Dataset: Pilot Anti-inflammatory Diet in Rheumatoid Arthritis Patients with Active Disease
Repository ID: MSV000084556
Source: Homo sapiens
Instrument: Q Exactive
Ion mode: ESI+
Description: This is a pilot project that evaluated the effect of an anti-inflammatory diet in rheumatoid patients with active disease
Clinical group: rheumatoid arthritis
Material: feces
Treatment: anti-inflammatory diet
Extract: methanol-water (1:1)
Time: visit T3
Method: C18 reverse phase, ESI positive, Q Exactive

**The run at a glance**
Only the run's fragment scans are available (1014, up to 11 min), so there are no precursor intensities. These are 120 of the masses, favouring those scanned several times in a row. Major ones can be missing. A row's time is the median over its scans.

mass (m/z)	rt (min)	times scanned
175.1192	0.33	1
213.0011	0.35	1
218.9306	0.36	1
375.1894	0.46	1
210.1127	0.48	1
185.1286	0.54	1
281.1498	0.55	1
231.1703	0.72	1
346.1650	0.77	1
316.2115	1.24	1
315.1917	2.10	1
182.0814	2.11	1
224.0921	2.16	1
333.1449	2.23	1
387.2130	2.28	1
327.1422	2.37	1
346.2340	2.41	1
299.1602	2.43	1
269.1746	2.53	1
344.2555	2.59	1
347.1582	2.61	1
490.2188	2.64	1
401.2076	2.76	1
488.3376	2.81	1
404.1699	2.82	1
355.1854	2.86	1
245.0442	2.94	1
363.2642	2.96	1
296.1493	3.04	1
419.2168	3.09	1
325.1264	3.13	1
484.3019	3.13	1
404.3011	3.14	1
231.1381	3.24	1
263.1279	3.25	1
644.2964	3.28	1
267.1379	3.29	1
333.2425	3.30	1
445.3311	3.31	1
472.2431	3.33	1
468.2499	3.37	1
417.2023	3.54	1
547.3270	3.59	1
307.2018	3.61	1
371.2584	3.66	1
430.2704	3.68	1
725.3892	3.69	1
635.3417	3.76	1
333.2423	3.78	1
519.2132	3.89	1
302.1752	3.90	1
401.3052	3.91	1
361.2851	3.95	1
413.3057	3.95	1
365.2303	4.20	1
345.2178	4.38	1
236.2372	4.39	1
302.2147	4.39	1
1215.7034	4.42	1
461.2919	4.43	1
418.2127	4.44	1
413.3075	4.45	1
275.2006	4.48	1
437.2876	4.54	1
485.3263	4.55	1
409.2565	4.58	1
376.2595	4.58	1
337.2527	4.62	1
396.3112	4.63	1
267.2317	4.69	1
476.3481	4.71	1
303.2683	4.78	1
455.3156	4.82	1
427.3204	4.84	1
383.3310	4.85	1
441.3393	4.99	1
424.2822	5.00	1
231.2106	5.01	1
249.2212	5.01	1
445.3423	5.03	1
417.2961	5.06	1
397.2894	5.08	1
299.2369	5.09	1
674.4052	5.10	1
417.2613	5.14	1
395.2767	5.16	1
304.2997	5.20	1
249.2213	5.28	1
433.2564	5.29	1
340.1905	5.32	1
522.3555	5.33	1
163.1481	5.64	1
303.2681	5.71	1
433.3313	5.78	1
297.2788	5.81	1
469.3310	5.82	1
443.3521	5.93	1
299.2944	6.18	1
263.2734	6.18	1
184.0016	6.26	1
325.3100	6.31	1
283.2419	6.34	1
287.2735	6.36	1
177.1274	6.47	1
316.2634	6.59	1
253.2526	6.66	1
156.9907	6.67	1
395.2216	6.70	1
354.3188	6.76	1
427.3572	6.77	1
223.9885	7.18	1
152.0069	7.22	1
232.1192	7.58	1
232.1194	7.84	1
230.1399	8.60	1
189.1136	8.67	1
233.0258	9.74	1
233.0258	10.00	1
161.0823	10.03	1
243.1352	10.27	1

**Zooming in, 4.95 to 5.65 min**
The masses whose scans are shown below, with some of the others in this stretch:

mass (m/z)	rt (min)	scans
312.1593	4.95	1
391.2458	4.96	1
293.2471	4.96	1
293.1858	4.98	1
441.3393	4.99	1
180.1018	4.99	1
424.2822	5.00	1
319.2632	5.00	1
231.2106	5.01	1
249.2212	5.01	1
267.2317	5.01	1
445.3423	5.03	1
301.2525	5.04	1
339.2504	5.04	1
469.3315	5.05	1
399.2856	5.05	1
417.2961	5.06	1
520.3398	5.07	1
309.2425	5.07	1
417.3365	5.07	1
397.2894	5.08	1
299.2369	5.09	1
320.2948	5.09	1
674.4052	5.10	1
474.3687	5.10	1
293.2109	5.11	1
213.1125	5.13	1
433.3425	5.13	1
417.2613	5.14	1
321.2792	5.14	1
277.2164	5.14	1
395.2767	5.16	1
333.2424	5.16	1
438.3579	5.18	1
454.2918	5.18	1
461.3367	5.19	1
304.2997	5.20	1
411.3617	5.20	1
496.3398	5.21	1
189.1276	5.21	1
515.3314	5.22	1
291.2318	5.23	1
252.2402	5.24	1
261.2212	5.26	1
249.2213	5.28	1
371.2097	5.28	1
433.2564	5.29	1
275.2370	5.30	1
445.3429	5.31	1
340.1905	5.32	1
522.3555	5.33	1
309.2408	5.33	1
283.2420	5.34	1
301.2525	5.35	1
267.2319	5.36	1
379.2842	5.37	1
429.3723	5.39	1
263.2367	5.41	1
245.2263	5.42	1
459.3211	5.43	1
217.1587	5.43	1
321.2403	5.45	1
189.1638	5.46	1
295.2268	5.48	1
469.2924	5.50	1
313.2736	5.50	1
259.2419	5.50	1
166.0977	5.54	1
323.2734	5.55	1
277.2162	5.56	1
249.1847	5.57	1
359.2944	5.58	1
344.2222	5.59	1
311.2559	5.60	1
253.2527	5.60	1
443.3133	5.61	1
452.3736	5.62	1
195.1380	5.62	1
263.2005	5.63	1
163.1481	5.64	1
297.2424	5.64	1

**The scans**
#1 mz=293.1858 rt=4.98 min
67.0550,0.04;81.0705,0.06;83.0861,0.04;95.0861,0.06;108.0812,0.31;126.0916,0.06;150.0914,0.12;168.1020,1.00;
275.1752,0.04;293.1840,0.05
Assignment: The ion is C16H25N2O3+.

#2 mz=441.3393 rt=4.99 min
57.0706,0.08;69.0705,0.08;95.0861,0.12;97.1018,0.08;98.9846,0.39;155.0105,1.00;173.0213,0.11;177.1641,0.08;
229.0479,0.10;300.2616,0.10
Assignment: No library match. No formula scored well. By mass alone: 97.1018 C7H13+, 95.0861 C7H11+, 69.0705 C5H9+.

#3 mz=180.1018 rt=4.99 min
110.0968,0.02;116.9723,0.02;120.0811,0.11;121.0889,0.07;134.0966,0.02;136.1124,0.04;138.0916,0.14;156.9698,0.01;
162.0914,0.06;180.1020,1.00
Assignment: The ion is C10H14NO2+.

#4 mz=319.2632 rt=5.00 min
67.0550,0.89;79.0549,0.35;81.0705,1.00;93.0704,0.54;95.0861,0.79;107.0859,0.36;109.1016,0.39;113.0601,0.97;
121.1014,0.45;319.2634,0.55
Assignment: The ion is C21H35O2+.

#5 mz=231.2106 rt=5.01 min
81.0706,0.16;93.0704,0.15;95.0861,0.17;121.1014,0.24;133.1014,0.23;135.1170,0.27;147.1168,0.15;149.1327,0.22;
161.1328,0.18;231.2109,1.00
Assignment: The ion is C17H27+.

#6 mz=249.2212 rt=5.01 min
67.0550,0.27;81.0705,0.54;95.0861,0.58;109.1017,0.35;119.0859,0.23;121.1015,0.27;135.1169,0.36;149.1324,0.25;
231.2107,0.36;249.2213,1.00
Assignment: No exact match. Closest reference: FA 18:2 ([M+H-H2O]+ 263.2369), shifted by -14.0157 (-CH2). That gives C17H29O+. Treat the relationship as a lead only.

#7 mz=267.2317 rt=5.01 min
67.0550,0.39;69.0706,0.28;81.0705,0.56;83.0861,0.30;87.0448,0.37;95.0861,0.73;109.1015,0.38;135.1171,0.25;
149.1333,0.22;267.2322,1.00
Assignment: The ion is C17H31O2+.

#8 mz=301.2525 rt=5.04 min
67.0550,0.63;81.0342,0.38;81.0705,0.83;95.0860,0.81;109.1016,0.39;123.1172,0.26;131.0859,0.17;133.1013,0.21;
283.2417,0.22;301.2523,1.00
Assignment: The ion is C21H33O+.

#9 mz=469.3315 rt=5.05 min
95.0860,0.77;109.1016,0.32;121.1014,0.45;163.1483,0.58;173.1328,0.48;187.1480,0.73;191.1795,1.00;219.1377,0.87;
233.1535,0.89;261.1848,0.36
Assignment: The ion is C30H45O4+. Likely class: Prenol lipids.

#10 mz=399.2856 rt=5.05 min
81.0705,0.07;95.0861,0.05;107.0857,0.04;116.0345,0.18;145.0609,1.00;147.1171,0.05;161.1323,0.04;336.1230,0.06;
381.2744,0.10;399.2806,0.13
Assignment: The ion is C21H39N2O5+. Likely class: Carboxylic acids and derivatives.

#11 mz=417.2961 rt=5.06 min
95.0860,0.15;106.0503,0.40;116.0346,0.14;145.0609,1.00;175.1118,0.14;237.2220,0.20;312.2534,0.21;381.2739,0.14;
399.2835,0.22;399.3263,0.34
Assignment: Ion C21H41N2O6+, likely [M+H]+ of C21H40N2O6; structure open. Likely class: Carboxylic acids and derivatives.
Candidates for C21H40N2O6 [M+H]+, with the chance of each: CCCCCCCCCCCCCC(O)CC(=O)NCC(=O)NC(CO)C(=O)O (in silico) 0.15 | CC(C)CCCCCCCCCCC(O)CC(=O)NCC(=O)NC(CO)C(=O)O (in silico) 0.06 | not listed 0.79

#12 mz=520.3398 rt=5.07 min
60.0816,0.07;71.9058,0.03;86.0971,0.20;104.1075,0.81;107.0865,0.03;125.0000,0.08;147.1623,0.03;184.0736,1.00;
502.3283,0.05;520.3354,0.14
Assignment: [M+H]+ of LPC 18:2, C26H50NO7P (rule-based lipid annotation). Double-bond position and branching are not determined.

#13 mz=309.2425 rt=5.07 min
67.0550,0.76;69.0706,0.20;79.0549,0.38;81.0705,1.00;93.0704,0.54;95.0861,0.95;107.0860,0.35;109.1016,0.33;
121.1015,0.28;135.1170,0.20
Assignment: A weak lead: MG 16:2, C19H34O4, [M+H-H2O]+.

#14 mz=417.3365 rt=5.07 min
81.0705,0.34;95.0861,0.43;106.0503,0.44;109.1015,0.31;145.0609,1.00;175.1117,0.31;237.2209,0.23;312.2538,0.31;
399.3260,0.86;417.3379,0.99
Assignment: The ion is C27H45O3+.
Candidates for C27H44O3 [M+H]+, with the chance of each: 3beta,26-dihydroxycholest-5-en-7-one, CC(CO)CCCC(C)C1CCC2C3C(=O)C=C4CC(O)CCC4(C)C3CCC12C 0.11 | 7-keto-25-hydroxycholesterol, CC(CCCC(C)(C)O)C1CCC2C3C(=O)C=C4CC(O)CCC4(C)C3CCC12C 0.05 | CC(CCC(C)(C)O)C1CCC2C3C(=O)C=C4CC(C)(O)CCC4(C)C3CCC12C 0.03 | not listed 0.81

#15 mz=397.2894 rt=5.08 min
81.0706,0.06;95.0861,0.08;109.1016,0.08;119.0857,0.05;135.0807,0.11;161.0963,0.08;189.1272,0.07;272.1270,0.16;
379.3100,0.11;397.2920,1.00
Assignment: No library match. No formula scored well. By mass alone: 135.0807 C9H11O+, 119.0857 C9H11+, 109.1016 C8H13+, 95.0861 C7H11+, 81.0706 C6H9+.

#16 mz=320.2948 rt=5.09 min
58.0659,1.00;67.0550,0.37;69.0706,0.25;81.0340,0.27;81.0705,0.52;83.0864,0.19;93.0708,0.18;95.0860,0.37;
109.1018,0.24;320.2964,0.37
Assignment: The ion is C21H38NO+.

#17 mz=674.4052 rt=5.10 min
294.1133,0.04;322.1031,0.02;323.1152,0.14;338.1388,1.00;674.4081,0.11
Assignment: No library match. Tentative formulas, best first: C41H56NO7+, score 0.53. If right, neutral C41H55NO7, [M+H]+.

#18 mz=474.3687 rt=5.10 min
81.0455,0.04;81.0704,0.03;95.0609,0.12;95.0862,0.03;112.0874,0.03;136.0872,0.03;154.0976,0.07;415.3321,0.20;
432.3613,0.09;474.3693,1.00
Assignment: Best ion formula, uncertain: C28H48N3O3+.

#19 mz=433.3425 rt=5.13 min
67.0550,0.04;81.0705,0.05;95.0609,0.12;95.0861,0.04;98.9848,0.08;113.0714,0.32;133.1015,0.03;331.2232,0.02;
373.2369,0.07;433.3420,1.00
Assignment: Best ion formula, uncertain: C26H45N2O3+.

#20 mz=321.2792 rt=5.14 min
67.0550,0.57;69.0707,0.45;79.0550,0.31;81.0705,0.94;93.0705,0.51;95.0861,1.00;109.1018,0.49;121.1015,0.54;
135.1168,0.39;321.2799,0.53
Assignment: The ion is C21H37O2+.

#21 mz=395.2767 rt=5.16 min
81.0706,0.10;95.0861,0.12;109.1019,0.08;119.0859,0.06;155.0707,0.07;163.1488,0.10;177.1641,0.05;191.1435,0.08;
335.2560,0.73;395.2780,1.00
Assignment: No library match. Tentative formulas, best first: C21H40NaO5+, score 0.11. Precursor loses C2H4O2 to 335.2560. By mass alone: 163.1488 C12H19+, 155.0707 C8H11O3+, 109.1019 C8H13+, 95.0861 C7H11+, 81.0706 C6H9+.

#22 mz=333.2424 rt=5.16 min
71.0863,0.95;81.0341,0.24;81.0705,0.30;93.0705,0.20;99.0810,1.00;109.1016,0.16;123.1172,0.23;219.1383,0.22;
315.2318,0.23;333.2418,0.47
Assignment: The ion is C21H33O3+.

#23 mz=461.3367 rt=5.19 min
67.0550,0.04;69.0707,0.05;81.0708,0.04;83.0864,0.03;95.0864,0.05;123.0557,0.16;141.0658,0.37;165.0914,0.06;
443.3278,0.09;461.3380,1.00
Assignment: Best ion formula, uncertain: C27H45N2O4+.

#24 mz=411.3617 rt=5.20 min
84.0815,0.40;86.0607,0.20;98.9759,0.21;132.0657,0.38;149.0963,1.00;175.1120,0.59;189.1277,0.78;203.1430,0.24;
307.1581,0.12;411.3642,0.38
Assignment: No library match. No formula scored well. By mass alone: 149.0963 C10H13O+, 132.0657 C5H10NO3+, 86.0607 C4H8NO+, 84.0815 C5H10N+.

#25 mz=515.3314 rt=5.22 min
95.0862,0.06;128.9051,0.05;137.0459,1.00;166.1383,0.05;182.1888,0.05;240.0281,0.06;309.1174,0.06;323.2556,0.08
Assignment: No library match. No formula scored well. By mass alone: 137.0459 C5H5N4O+, 95.0862 C7H11+.

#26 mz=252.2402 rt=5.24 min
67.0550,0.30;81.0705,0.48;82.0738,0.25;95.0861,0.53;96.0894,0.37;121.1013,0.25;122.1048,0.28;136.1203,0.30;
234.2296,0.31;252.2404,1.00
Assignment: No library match. No formula scored well. Precursor loses H2O to 234.2296.

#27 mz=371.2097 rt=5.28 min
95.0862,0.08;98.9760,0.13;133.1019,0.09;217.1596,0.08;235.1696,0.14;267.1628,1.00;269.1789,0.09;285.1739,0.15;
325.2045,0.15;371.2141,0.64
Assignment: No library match. Tentative formulas, best first: C18H32N2O4P+, score 0.47. Precursor loses CH2O2 to 325.2045. By mass alone: 133.1019 C10H13+, 95.0862 C7H11+.

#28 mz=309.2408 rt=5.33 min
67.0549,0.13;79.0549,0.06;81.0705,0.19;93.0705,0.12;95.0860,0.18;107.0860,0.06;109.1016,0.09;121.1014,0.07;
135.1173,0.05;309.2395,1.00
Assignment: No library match. No formula scored well. By mass alone: 109.1016 C8H13+, 95.0860 C7H11+, 93.0705 C7H9+, 81.0705 C6H9+, 67.0549 C5H7+.

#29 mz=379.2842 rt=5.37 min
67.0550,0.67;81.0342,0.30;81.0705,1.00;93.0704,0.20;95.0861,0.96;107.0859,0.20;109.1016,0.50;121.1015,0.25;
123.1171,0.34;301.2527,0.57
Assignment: Ion C23H39O4+, likely [M+H]+ of C23H38O4; structure open.
Candidates for C23H38O4 [M+H]+, with the chance of each: Persenone A, CCCCCC=CCC=CCCCCCC=CC(=O)CC(O)COC(C)=O 0.18 | not listed 0.82

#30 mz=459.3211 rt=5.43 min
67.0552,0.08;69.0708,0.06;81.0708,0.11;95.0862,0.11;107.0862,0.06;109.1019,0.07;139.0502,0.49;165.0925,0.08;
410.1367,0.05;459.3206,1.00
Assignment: Best ion formula, uncertain: C27H43N2O4+.

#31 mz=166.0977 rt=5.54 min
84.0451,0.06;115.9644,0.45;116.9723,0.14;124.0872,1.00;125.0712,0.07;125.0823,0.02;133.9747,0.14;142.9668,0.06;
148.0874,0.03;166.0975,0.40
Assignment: Ion C8H12N3O+, likely [M+H]+ of C8H11N3O; structure open. This scan alone may not settle the call.
Candidates for C8H11N3O [M+H]+, with the chance of each: N-(2,5-dimethylpyrimidin-4-yl)acetamide, CC(=O)Nc1nc(C)ncc1C (in silico) 0.07 | N-(4,6-dimethylpyrimidin-2-yl)acetamide, CC(=O)Nc1nc(C)cc(C)n1 0.04 | not listed 0.89

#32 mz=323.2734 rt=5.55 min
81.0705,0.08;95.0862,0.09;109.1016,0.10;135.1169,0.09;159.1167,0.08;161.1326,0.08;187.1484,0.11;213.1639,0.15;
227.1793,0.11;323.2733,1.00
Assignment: Best ion formula, uncertain: C24H35+.

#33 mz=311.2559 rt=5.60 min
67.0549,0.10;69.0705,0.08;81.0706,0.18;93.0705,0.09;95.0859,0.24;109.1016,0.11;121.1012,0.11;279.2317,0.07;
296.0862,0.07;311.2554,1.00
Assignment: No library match. Tentative formulas, best first: C17H36NaO3+, score 0.08. By mass alone: 109.1016 C8H13+, 95.0859 C7H11+, 93.0705 C7H9+, 81.0706 C6H9+, 67.0549 C5H7+.

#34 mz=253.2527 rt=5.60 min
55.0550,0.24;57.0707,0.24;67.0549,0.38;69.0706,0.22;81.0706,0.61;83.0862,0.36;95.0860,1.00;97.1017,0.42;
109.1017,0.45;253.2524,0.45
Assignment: Ion C17H33O+, likely [M+H]+ of C17H32O; structure open.

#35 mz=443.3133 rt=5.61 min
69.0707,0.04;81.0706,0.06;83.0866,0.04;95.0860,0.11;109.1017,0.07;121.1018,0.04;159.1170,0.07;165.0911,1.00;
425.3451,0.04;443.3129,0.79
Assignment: Best ion formula, uncertain: C26H44NaO4+. This ion alone may not settle the call.

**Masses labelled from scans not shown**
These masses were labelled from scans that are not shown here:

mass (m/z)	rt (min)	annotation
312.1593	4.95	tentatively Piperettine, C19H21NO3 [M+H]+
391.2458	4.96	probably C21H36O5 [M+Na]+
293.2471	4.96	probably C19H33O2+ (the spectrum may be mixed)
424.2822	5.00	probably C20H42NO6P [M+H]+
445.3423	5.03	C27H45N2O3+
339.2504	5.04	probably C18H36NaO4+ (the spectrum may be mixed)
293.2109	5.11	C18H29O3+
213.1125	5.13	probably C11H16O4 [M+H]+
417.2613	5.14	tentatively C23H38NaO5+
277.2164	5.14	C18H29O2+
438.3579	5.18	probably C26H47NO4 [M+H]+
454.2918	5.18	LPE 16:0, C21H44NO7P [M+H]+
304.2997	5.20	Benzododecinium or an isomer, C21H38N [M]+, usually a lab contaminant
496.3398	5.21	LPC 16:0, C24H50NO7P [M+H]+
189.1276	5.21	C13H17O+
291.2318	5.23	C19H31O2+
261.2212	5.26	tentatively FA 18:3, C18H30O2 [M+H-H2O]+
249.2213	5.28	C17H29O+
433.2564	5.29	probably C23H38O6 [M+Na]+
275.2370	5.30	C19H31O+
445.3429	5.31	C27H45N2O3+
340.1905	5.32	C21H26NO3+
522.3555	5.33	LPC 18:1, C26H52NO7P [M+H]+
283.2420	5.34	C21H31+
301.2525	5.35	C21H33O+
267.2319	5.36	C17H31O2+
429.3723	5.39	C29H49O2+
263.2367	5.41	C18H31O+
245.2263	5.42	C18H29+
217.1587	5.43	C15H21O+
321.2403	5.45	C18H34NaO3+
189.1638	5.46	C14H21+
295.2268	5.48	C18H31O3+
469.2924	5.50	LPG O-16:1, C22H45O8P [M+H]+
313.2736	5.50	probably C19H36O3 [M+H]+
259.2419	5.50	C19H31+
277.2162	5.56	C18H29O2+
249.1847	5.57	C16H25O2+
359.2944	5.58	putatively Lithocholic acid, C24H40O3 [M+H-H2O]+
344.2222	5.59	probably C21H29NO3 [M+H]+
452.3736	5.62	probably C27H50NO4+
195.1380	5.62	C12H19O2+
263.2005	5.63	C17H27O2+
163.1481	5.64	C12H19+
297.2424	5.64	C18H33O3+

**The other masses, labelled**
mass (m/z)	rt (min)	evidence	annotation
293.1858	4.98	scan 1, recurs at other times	C16H25N2O3+ (perhaps background, or a peak's tail)
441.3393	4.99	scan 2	no label
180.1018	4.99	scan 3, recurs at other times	C10H14NO2+ (perhaps background, or a peak's tail)
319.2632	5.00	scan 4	C21H35O2+
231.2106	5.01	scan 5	C17H27+
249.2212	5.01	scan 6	C17H29O+
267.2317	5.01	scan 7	C17H31O2+
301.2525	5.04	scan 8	C21H33O+
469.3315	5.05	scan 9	C30H45O4+
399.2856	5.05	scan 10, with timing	probably [M+H-H2O]+ of the molecule that gives 417.2961 (C21H40N2O6)
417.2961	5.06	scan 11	probably C21H40N2O6 [M+H]+
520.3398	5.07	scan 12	LPC 18:2, C26H50NO7P [M+H]+
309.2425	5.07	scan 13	tentatively MG 16:2, C19H34O4 [M+H-H2O]+
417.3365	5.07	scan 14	C27H45O3+
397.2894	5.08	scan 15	no label
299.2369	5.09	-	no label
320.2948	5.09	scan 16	C21H38NO+
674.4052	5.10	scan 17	no label
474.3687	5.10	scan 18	tentatively C28H48N3O3+
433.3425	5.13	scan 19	tentatively C26H45N2O3+
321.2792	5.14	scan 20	C21H37O2+
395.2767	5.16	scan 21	no label
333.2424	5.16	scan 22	C21H33O3+
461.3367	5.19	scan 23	tentatively C27H45N2O4+
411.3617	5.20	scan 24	no label
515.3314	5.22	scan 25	no label
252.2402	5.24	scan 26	no label
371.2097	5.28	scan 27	no label
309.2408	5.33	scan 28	no label
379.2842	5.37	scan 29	probably C23H38O4 [M+H]+
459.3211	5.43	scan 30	tentatively C27H43N2O4+
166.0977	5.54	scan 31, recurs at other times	probably C8H11N3O [M+H]+ (perhaps background, or a peak's tail)
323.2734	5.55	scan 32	tentatively C24H35+
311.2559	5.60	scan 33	no label
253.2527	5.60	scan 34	probably C17H32O [M+H]+
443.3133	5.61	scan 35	tentatively C26H44NaO4+

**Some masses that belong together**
- At 5.06 min, 2 masses probably come from one molecule, C21H40N2O6: 417.2961 [M+H]+ and 399.2856 [M+H-H2O]+.